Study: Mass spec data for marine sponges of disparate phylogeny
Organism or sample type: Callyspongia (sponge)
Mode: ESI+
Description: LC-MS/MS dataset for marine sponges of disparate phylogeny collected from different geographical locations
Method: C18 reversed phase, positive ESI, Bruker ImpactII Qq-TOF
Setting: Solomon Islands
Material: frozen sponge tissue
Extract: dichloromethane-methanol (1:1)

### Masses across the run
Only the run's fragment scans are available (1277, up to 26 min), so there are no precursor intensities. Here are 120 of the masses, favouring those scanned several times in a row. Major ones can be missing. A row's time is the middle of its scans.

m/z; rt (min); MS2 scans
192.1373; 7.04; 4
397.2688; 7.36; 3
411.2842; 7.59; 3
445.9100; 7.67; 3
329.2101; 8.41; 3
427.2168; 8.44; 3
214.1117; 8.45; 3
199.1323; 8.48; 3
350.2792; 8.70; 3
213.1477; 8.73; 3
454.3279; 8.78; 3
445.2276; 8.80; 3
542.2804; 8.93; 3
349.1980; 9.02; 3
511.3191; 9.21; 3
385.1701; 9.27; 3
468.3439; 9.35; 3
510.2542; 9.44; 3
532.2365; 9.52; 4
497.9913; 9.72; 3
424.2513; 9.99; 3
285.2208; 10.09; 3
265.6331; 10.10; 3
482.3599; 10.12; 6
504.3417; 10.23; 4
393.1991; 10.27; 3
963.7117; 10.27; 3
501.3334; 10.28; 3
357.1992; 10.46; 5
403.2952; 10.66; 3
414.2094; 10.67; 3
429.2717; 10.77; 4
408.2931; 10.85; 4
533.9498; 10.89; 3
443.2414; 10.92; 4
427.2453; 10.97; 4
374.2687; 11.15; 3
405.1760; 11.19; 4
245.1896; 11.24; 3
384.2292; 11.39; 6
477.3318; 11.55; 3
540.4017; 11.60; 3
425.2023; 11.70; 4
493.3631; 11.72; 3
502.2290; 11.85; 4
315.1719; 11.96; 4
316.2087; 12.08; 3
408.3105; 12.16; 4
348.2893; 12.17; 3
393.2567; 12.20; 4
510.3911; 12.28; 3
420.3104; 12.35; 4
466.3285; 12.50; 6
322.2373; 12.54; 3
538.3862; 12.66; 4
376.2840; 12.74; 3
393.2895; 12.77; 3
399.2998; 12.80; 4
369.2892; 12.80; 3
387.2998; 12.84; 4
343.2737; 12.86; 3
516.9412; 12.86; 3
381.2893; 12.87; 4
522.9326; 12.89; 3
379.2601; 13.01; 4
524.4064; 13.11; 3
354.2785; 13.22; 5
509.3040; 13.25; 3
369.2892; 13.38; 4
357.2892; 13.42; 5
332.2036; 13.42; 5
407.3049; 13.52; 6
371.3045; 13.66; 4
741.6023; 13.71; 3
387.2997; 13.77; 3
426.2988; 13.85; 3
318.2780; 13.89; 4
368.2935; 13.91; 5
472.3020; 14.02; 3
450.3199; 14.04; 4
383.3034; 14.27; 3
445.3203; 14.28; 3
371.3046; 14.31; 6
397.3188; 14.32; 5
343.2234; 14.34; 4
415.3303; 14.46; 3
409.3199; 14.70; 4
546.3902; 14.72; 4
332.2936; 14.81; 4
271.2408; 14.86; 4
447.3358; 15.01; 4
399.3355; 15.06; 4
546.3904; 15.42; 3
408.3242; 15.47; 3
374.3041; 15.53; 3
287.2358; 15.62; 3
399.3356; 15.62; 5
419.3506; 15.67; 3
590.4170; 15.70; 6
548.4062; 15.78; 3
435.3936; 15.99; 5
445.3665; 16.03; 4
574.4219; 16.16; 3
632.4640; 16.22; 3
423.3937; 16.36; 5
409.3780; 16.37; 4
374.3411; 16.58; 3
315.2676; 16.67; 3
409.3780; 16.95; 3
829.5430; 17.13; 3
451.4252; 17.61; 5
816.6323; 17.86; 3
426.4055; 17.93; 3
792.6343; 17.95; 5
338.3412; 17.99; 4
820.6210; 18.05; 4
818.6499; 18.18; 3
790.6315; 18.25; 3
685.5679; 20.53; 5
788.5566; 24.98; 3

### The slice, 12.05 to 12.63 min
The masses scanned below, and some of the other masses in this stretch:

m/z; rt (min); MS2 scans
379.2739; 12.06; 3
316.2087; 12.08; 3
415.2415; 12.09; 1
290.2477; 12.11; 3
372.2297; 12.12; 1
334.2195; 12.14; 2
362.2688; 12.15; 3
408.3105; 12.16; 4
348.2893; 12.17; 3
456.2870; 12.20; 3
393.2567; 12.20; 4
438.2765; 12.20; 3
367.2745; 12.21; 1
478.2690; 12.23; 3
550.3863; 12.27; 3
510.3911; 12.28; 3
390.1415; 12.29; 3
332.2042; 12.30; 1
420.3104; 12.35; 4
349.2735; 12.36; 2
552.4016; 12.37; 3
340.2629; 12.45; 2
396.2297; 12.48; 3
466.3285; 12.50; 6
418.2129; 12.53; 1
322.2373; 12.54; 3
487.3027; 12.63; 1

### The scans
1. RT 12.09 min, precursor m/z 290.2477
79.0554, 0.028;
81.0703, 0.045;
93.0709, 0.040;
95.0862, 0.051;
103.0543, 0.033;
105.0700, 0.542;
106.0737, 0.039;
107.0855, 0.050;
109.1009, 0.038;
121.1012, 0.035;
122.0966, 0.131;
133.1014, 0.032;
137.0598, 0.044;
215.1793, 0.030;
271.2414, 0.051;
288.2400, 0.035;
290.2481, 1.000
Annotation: Ion C19H32NO+, likely [M+H]+ of C19H31NO; structure open. Likely class: Fatty Acyls.
Fragment ions:
  290.2481 C19H32NO+ precursor
  215.1793 C16H23+ loss of C3H9NO
  133.1014 C10H13+
  122.0966 C8H12N+
  121.1012 C9H13+
  109.1009 C8H13+
  107.0855 C8H11+
  105.0700 C8H9+
  103.0543 C8H7+
  95.0862 C7H11+
  81.0703 C6H9+
Candidates for C19H31NO [M+H]+, with the chance of each:
  0.17 N-(2-phenylethyl)undecanamide, CCCCCCCCCCC(=O)NCCc1ccccc1 (in silico)
  0.83 something else

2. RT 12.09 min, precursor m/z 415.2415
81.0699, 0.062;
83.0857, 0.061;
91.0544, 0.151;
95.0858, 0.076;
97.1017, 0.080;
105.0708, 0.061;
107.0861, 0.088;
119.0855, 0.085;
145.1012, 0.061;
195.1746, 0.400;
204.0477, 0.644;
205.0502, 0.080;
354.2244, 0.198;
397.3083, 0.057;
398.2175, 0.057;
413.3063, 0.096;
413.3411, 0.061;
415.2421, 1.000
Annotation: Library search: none. No confident formula. Small ions: 145.1012 C11H13+, 119.0855 C9H11+, 107.0861 C8H11+, 97.1017 C7H13+, 95.0858 C7H11+, 91.0544 C7H7+, 83.0857 C6H11+, 81.0699 C6H9+.

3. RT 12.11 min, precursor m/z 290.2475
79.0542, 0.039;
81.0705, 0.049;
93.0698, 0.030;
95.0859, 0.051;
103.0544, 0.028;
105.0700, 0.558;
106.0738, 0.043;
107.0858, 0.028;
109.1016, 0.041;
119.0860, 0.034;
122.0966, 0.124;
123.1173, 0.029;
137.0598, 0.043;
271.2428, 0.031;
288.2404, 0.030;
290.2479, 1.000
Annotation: Ion C19H32NO+, likely [M+H]+ of C19H31NO; structure open. Likely class: Fatty Acyls.
Fragment ions:
  123.1173 C9H15+
  122.0966 C8H12N+
  119.0860 C9H11+
  109.1016 C8H13+
  107.0858 C8H11+
  105.0700 C8H9+
  103.0544 C8H7+
  95.0859 C7H11+
  93.0698 C7H9+
  81.0705 C6H9+
  79.0542 C6H7+
Candidates for C19H31NO [M+H]+, with the chance of each:
  0.17 N-(2-phenylethyl)undecanamide, CCCCCCCCCCC(=O)NCCc1ccccc1 (in silico)
  0.83 something else

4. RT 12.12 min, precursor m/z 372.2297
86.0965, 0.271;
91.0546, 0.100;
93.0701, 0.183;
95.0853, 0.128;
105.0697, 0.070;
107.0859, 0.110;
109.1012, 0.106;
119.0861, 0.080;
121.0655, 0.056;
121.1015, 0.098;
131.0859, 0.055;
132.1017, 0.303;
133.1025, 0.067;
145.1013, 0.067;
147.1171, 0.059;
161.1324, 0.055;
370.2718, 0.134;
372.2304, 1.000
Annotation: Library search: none. No confident formula. Small ions: 161.1324 C12H17+, 147.1171 C11H15+, 145.1013 C11H13+, 132.1017 C6H14NO2+, 131.0859 C10H11+, 121.1015 C9H13+, 109.1012 C8H13+, 107.0859 C8H11+, 105.0697 C8H9+, 95.0853 C7H11+, 93.0701 C7H9+, 91.0546 C7H7+, 86.0965 C5H12N+.

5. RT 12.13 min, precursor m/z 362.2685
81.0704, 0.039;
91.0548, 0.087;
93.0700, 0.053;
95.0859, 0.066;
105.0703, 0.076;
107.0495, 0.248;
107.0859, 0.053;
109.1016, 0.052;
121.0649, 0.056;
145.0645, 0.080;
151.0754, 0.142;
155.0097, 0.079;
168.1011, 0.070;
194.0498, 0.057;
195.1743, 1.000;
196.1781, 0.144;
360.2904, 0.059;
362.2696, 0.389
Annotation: Composition C22H36NO3+; not identified further. Likely class: Phenols.
Fragment ions:
  362.2696 C22H36NO3+ precursor
  195.1743 C13H23O+
  168.1011 C9H14NO2+
  151.0754 C9H11O2+
  145.0645 C10H9O+
  121.0649 C8H9O+
  109.1016 C8H13+
  107.0859 C8H11+
  107.0495 C7H7O+
  105.0703 C8H9+
  95.0859 C7H11+
  93.0700 C7H9+
  91.0548 C7H7+

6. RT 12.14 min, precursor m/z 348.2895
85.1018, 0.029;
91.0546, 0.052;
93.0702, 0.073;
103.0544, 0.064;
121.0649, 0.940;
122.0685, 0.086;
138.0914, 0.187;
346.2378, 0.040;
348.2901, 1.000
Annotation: Composition C22H38NO2+; not identified further. Likely class: Phenols.
Fragment ions:
  348.2901 C22H38NO2+ precursor
  138.0914 C8H12NO+
  121.0649 C8H9O+
  103.0544 C8H7+
  93.0702 C7H9+
  91.0546 C7H7+

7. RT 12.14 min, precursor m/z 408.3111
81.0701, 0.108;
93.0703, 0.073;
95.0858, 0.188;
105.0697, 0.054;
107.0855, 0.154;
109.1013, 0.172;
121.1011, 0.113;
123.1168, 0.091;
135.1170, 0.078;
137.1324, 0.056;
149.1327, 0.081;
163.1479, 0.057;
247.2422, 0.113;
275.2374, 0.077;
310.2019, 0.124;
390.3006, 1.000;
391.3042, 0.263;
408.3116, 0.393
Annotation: Ion C24H42NO4+, likely [M+H]+ of C24H41NO4; structure open.
Fragment ions:
  408.3116 C24H42NO4+ precursor
  390.3006 C24H40NO3+ loss of H2O
  310.2019 C17H28NO4+ loss of C7H14
  275.2374 C19H31O+
  247.2422 C18H31+
  163.1479 C12H19+
  149.1327 C11H17+
  137.1324 C10H17+
  135.1170 C10H15+
  123.1168 C9H15+
  121.1011 C9H13+
  109.1013 C8H13+
  107.0855 C8H11+
  105.0697 C8H9+
  95.0858 C7H11+
  93.0703 C7H9+
  81.0701 C6H9+

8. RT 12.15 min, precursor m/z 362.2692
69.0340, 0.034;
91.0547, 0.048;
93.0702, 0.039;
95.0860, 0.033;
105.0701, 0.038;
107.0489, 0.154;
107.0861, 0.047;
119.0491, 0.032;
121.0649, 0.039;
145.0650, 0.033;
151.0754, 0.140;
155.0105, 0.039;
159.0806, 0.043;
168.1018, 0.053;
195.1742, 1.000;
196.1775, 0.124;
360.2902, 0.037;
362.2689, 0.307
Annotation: Composition C22H36NO3+; not identified further. Likely class: Phenols.
Fragment ions:
  362.2689 C22H36NO3+ precursor
  195.1742 C13H23O+
  168.1018 C9H14NO2+
  159.0806 C11H11O+
  151.0754 C9H11O2+
  107.0861 C8H11+
  107.0489 C7H7O+
  91.0547 C7H7+

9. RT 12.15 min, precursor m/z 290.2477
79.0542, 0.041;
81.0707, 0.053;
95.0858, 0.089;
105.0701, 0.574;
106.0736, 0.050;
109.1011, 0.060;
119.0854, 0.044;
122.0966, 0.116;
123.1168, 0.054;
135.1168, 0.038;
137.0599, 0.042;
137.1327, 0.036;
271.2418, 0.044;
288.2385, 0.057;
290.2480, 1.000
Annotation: Ion C19H32NO+, likely [M+H]+ of C19H31NO; structure open.
Fragment ions:
  290.2480 C19H32NO+ precursor
  137.1327 C10H17+
  135.1168 C10H15+
  123.1168 C9H15+
  122.0966 C8H12N+
  119.0854 C9H11+
  109.1011 C8H13+
  105.0701 C8H9+
  95.0858 C7H11+
  79.0542 C6H7+
Candidates for C19H31NO [M+H]+, with the chance of each:
  0.17 N-(2-phenylethyl)undecanamide, CCCCCCCCCCC(=O)NCCc1ccccc1 (in silico)
  0.83 something else

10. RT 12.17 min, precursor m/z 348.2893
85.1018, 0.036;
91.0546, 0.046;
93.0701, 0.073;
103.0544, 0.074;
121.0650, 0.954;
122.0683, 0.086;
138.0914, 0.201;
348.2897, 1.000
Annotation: Composition C22H38NO2+; not identified further. Likely class: Phenols.
Fragment ions:
  348.2897 C22H38NO2+ precursor
  138.0914 C8H12NO+
  121.0650 C8H9O+
  103.0544 C8H7+
  93.0701 C7H9+
  91.0546 C7H7+

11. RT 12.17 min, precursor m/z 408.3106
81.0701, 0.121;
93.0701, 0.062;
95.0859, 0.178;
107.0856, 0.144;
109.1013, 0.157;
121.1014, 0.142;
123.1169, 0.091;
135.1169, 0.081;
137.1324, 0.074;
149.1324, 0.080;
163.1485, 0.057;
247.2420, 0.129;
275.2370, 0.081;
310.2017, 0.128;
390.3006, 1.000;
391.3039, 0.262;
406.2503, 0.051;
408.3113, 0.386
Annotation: Ion C24H42NO4+, likely [M+H]+ of C24H41NO4; structure open.
Fragment ions:
  408.3113 C24H42NO4+ precursor
  390.3006 C24H40NO3+ loss of H2O
  310.2017 C17H28NO4+ loss of C7H14
  275.2370 C19H31O+
  247.2420 C18H31+
  163.1485 C12H19+
  149.1324 C11H17+
  137.1324 C10H17+
  135.1169 C10H15+
  123.1169 C9H15+
  121.1014 C9H13+
  109.1013 C8H13+
  107.0856 C8H11+
  95.0859 C7H11+
  93.0701 C7H9+
  81.0701 C6H9+

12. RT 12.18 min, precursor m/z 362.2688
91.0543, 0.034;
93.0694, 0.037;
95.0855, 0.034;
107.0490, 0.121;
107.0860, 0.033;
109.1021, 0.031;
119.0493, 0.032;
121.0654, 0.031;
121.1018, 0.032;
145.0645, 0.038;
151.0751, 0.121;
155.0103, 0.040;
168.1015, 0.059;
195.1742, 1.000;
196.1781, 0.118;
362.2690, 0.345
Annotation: Composition C22H36NO3+; not identified further. Likely class: Phenols.
Fragment ions:
  362.2690 C22H36NO3+ precursor
  195.1742 C13H23O+
  168.1015 C9H14NO2+
  151.0751 C9H11O2+
  107.0490 C7H7O+

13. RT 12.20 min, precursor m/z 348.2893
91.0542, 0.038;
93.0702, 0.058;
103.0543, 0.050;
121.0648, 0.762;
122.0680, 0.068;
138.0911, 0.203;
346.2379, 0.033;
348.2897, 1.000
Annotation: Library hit: CCCCCCCCCCCCCC(=O)NCCc1ccc(O)cc1; C22H37NO2; [M+H]+. Chain, branch and double-bond positions are not determined.
Fragment ions:
  348.2897 C22H38NO2+ precursor
  138.0911 C8H12NO+
  121.0648 C8H9O+
  103.0543 C8H7+
  93.0702 C7H9+
  91.0542 C7H7+

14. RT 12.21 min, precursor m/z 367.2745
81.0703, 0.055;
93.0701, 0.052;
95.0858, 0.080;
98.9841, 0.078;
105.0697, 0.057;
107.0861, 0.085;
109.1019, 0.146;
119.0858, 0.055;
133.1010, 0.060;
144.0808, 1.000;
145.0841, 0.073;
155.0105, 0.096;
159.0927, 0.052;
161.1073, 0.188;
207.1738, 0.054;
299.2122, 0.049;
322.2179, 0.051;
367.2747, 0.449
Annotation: Ion C24H35N2O+, likely [M+H]+ of C24H34N2O; structure open.
Fragment ions:
  367.2747 C24H35N2O+ precursor
  299.2122 C19H27N2O+ loss of C5H8
  207.1738 C14H23O+
  161.1073 C10H13N2+
  144.0808 C10H10N+
  133.1010 C10H13+
  119.0858 C9H11+
  107.0861 C8H11+
  105.0697 C8H9+
  95.0858 C7H11+
  93.0701 C7H9+
  81.0703 C6H9+

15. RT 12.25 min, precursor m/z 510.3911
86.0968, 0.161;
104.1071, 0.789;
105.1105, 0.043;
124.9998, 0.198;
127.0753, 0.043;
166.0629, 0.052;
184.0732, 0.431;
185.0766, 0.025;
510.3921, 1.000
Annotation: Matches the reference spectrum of LPC O-18:0: C26H56NO6P, ion [M+H]+. Class: ether lysophosphatidylcholine.
Fragment ions:
  510.3921 C26H57NO6P+ precursor
  184.0732 C5H15NO4P+
  166.0629 C5H13NO3P+
  124.9998 C2H6O4P+
  104.1071 C5H14NO+
  86.0968 C5H12N+

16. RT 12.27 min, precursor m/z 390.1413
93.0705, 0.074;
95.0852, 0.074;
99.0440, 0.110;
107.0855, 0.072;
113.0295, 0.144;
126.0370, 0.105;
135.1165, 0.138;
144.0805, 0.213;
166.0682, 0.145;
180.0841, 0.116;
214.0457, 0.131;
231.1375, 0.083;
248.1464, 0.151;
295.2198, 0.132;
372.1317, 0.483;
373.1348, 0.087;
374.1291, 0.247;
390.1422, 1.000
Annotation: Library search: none. No confident formula. Losses from the precursor: H2O to 372.1317. Small ions: 144.0805 C10H10N+, 135.1165 C10H15+, 107.0855 C8H11+, 99.0440 C5H7O2+, 95.0852 C7H11+, 93.0705 C7H9+.

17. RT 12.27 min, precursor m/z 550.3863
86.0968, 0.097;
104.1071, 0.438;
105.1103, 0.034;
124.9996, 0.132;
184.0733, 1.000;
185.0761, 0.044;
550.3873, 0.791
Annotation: Level 3: LPC 20:1 | C28H56NO7P | [M+H]+.
Fragment ions:
  550.3873 C28H57NO7P+ precursor
  184.0733 C5H15NO4P+
  124.9996 C2H6O4P+
  104.1071 C5H14NO+
  86.0968 C5H12N+

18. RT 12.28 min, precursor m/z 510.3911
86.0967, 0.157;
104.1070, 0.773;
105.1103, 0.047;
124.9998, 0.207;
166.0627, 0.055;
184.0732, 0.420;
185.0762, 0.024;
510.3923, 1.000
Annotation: LPC O-18:0, C26H56NO6P, [M+H]+ (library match).
Fragment ions:
  510.3923 C26H57NO6P+ precursor
  184.0732 C5H15NO4P+
  166.0627 C5H13NO3P+
  124.9998 C2H6O4P+
  104.1070 C5H14NO+
  86.0967 C5H12N+

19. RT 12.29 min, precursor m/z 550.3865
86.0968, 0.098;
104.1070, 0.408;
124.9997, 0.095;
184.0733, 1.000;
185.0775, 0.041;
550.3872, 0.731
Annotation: LPC 20:1, C28H56NO7P, [M+H]+; lysophosphatidylcholine by its class-specific fragments.
Fragment ions:
  550.3872 C28H57NO7P+ precursor
  184.0733 C5H15NO4P+
  124.9997 C2H6O4P+
  104.1070 C5H14NO+
  86.0968 C5H12N+

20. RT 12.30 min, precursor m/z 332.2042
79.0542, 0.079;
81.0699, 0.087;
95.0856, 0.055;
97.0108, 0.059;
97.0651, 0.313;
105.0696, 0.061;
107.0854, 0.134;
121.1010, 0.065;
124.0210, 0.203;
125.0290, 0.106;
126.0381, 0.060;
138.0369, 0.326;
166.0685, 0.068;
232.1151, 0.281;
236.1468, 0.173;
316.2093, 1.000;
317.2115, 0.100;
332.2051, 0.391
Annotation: Best ion formula, uncertain: C20H30NOS+.
Fragment ions:
  332.2051 C20H30NOS+ precursor
  236.1468 C14H22NS+ loss of C6H8O
  232.1151 C14H18NS+
  166.0685 C9H12NS+
  138.0369 C7H8NS+
  125.0290 C6H7NS+•
  124.0210 C6H6NS+
  121.1010 C9H13+
  107.0854 C8H11+
  105.0696 C8H9+
  97.0651 C6H9O+
  97.0108 C5H5S+
  95.0856 C7H11+
  81.0699 C6H9+
  79.0542 C6H7+

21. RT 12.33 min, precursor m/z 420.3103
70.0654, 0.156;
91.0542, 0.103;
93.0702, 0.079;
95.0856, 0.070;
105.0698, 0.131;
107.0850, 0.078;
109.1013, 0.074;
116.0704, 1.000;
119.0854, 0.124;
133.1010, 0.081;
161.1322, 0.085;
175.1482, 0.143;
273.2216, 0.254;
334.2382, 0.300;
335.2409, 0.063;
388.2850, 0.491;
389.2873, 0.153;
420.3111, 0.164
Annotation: Ion C25H42NO4+, likely [M+H]+ of C25H41NO4; structure open.
Fragment ions:
  420.3111 C25H42NO4+ precursor
  388.2850 C24H38NO3+ loss of CH4O
  334.2382 C20H32NO3+ loss of C5H10O
  273.2216 C19H29O+
  175.1482 C13H19+
  161.1322 C12H17+
  133.1010 C10H13+
  119.0854 C9H11+
  116.0704 C5H10NO2+
  109.1013 C8H13+
  107.0850 C8H11+
  105.0698 C8H9+
  95.0856 C7H11+
  93.0702 C7H9+
  91.0542 C7H7+
  70.0654 C4H8N+

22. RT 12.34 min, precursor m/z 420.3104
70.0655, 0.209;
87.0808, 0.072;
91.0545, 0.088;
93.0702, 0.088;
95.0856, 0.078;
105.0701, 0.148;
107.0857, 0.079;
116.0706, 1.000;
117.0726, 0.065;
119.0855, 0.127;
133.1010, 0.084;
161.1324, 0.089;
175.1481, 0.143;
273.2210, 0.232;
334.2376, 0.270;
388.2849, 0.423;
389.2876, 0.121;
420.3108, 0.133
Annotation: Composition C25H42NO4+; not identified further.
Fragment ions:
  420.3108 C25H42NO4+ precursor
  388.2849 C24H38NO3+ loss of CH4O
  334.2376 C20H32NO3+ loss of C5H10O
  273.2210 C19H29O+
  175.1481 C13H19+
  161.1324 C12H17+
  133.1010 C10H13+
  119.0855 C9H11+
  116.0706 C5H10NO2+
  107.0857 C8H11+
  105.0701 C8H9+
  95.0856 C7H11+
  93.0702 C7H9+
  91.0545 C7H7+
  87.0808 C5H11O+
  70.0655 C4H8N+

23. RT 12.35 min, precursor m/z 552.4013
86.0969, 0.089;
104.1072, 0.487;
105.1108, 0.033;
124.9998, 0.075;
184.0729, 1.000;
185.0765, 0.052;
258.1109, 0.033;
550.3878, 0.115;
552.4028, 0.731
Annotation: Fragments are those of a lysophosphatidylcholine. Mass fits LPC 20:0, C28H58NO7P, as [M+H]+. The spectrum gives chain length, not branching or attachment site.
Fragment ions:
  552.4028 C28H59NO7P+ precursor
  184.0729 C5H15NO4P+
  124.9998 C2H6O4P+
  104.1072 C5H14NO+
  86.0969 C5H12N+

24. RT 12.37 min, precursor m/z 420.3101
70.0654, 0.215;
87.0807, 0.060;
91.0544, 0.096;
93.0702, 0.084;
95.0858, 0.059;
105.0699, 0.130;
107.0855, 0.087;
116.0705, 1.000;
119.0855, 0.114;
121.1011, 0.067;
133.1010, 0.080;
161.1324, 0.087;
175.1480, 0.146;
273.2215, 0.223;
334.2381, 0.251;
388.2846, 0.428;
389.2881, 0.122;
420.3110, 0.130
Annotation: Ion C25H42NO4+, likely [M+H]+ of C25H41NO4; structure open.
Fragment ions:
  420.3110 C25H42NO4+ precursor
  388.2846 C24H38NO3+ loss of CH4O
  334.2381 C20H32NO3+ loss of C5H10O
  273.2215 C19H29O+
  175.1480 C13H19+
  161.1324 C12H17+
  133.1010 C10H13+
  121.1011 C9H13+
  119.0855 C9H11+
  116.0705 C5H10NO2+
  107.0855 C8H11+
  105.0699 C8H9+
  95.0858 C7H11+
  93.0702 C7H9+
  91.0544 C7H7+
  87.0807 C5H11O+
  70.0654 C4H8N+

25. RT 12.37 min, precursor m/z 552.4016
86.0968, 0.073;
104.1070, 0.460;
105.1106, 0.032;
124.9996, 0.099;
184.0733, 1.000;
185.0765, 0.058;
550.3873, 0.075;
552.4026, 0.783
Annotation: [M+H]+ of LPC 20:0, C28H58NO7P (rule-based lipid annotation).
Fragment ions:
  552.4026 C28H59NO7P+ precursor
  184.0733 C5H15NO4P+
  124.9996 C2H6O4P+
  104.1070 C5H14NO+
  86.0968 C5H12N+

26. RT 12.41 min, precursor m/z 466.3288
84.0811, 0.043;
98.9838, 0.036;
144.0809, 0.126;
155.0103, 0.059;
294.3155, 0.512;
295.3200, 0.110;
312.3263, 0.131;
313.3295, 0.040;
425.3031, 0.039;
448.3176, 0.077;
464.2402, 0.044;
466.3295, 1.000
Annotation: Ion C23H49NO6P+, likely [M+H]+ of C23H48NO6P; structure open. Likely class: Glycerophospholipids.
Fragment ions:
  466.3295 C23H49NO6P+ precursor
  448.3176 C23H47NO5P+ loss of H2O
  425.3031 C21H46O6P+ loss of C2H3N
  312.3263 C20H42NO+
  294.3155 C20H40N+
  155.0103 C3H8O5P+
  144.0809 C10H10N+
  98.9838 H4O4P+
  84.0811 C5H10N+
Candidates for C23H48NO6P [M+H]+, with the chance of each:
  0.09 CCCCCCCCC=CCCCCCCCCNCCOP(=O)(O)OCC(O)CO (in silico)
  0.91 something else

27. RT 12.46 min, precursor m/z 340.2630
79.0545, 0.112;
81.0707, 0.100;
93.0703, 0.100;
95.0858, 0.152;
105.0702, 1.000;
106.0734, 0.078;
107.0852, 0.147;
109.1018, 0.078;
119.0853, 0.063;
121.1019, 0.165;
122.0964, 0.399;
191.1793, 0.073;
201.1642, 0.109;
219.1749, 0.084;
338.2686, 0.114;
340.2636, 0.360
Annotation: Ion C23H34NO+, likely [M+H]+ of C23H33NO; structure open.
Fragment ions:
  340.2636 C23H34NO+ precursor
  201.1642 C15H21+
  191.1793 C14H23+
  122.0964 C8H12N+
  119.0853 C9H11+
  109.1018 C8H13+
  107.0852 C8H11+
  105.0702 C8H9+
  95.0858 C7H11+
  93.0703 C7H9+
  79.0545 C6H7+

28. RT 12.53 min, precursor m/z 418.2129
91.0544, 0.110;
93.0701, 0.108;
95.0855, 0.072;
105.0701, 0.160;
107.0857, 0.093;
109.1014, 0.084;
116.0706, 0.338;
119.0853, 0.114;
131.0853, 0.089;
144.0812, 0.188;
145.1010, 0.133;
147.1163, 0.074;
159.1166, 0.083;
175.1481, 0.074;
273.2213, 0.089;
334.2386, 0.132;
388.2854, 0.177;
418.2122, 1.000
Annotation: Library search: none. No confident formula. Small ions: 159.1166 C12H15+, 147.1163 C11H15+, 145.1010 C11H13+, 144.0812 C10H10N+, 131.0853 C10H11+, 119.0853 C9H11+, 116.0706 C5H10NO2+, 109.1014 C8H13+, 107.0857 C8H11+, 105.0701 C8H9+, 95.0855 C7H11+, 93.0701 C7H9+, 91.0544 C7H7+.

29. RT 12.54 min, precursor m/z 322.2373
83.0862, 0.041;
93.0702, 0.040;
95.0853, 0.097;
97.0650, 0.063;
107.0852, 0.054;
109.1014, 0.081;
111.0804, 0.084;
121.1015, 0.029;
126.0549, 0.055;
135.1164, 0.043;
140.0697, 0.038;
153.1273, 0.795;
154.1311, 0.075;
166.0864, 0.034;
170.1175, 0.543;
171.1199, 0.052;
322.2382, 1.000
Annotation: Composition C19H32NO3+; not identified further.
Fragment ions:
  322.2382 C19H32NO3+ precursor
  170.1175 C9H16NO2+
  166.0864 C9H12NO2+
  153.1273 C10H17O+
  140.0697 C7H10NO2+
  135.1164 C10H15+
  126.0549 C6H8NO2+
  111.0804 C7H11O+
  109.1014 C8H13+
  107.0852 C8H11+
  97.0650 C6H9O+
  95.0853 C7H11+
  93.0702 C7H9+
  83.0862 C6H11+

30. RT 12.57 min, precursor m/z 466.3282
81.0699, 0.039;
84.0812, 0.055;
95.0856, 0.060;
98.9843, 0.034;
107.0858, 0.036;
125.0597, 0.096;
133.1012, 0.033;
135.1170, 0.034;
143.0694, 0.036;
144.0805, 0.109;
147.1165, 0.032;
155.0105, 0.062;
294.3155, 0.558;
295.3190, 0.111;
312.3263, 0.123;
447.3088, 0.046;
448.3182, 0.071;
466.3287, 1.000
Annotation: Likely the lipid LPE O-18:1 (C23H48NO6P, [M+H]+).
Fragment ions:
  466.3287 C23H49NO6P+ precursor
  448.3182 C23H47NO5P+ loss of H2O
  312.3263 C20H42NO+
  294.3155 C20H40N+
  155.0105 C3H8O5P+
  147.1165 C11H15+
  144.0805 C10H10N+
  143.0694 C7H11O3+
  135.1170 C10H15+
  133.1012 C10H13+
  125.0597 C7H9O2+
  107.0858 C8H11+
  98.9843 H4O4P+
  95.0856 C7H11+
  84.0812 C5H10N+
  81.0699 C6H9+

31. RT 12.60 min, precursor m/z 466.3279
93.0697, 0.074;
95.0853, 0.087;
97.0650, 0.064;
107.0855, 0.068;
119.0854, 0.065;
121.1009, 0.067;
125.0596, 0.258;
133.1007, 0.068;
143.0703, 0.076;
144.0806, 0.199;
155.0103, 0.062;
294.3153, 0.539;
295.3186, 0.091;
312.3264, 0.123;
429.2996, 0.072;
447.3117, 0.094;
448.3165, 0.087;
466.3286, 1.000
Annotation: Likely the lipid LPE O-18:1 (C23H48NO6P, [M+H]+).
Fragment ions:
  466.3286 C23H49NO6P+ precursor
  448.3165 C23H47NO5P+ loss of H2O
  312.3264 C20H42NO+
  294.3153 C20H40N+
  155.0103 C3H8O5P+
  144.0806 C10H10N+
  143.0703 C7H11O3+
  133.1007 C10H13+
  125.0596 C7H9O2+
  121.1009 C9H13+
  119.0854 C9H11+
  107.0855 C8H11+
  97.0650 C6H9O+
  95.0853 C7H11+
  93.0697 C7H9+

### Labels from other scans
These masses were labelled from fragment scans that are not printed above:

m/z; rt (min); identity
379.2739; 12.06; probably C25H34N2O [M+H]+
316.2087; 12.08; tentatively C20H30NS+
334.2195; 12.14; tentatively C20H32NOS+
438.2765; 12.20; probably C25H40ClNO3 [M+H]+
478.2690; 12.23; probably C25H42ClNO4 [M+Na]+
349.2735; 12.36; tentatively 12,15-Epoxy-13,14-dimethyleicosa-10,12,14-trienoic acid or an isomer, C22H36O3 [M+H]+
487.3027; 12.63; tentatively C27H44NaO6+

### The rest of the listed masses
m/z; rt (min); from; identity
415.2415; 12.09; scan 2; unassigned
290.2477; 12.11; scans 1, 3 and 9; probably C19H31NO [M+H]+
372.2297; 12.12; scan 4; unassigned
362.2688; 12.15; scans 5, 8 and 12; C22H36NO3+
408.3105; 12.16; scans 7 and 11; probably C24H41NO4 [M+H]+
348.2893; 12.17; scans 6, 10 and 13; putatively CCCCCCCCCCCCCC(=O)NCCc1ccc(O)cc1 or an isomer, C22H37NO2 [M+H]+
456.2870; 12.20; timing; probably [M+H]+ of the molecule that gives 478.2690 (C25H42ClNO4)
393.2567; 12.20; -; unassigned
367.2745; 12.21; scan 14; probably C24H34N2O [M+H]+
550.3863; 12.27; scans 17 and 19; LPC 20:1, C28H56NO7P [M+H]+
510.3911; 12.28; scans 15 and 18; putatively LPC O-18:0, C26H56NO6P [M+H]+
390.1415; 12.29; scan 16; unassigned
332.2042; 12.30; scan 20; tentatively C20H30NOS+
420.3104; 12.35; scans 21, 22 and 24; probably C25H41NO4 [M+H]+
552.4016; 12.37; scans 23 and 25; LPC 20:0, C28H58NO7P [M+H]+
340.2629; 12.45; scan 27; probably C23H33NO [M+H]+
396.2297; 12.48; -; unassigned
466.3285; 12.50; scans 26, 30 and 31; likely LPE O-18:1, C23H48NO6P [M+H]+
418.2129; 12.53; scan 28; unassigned
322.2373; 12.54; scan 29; C19H32NO3+

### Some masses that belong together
- At 12.23 min, 2 masses probably come from one molecule, C25H42ClNO4: 478.2690 [M+Na]+ and 456.2870 [M+H]+.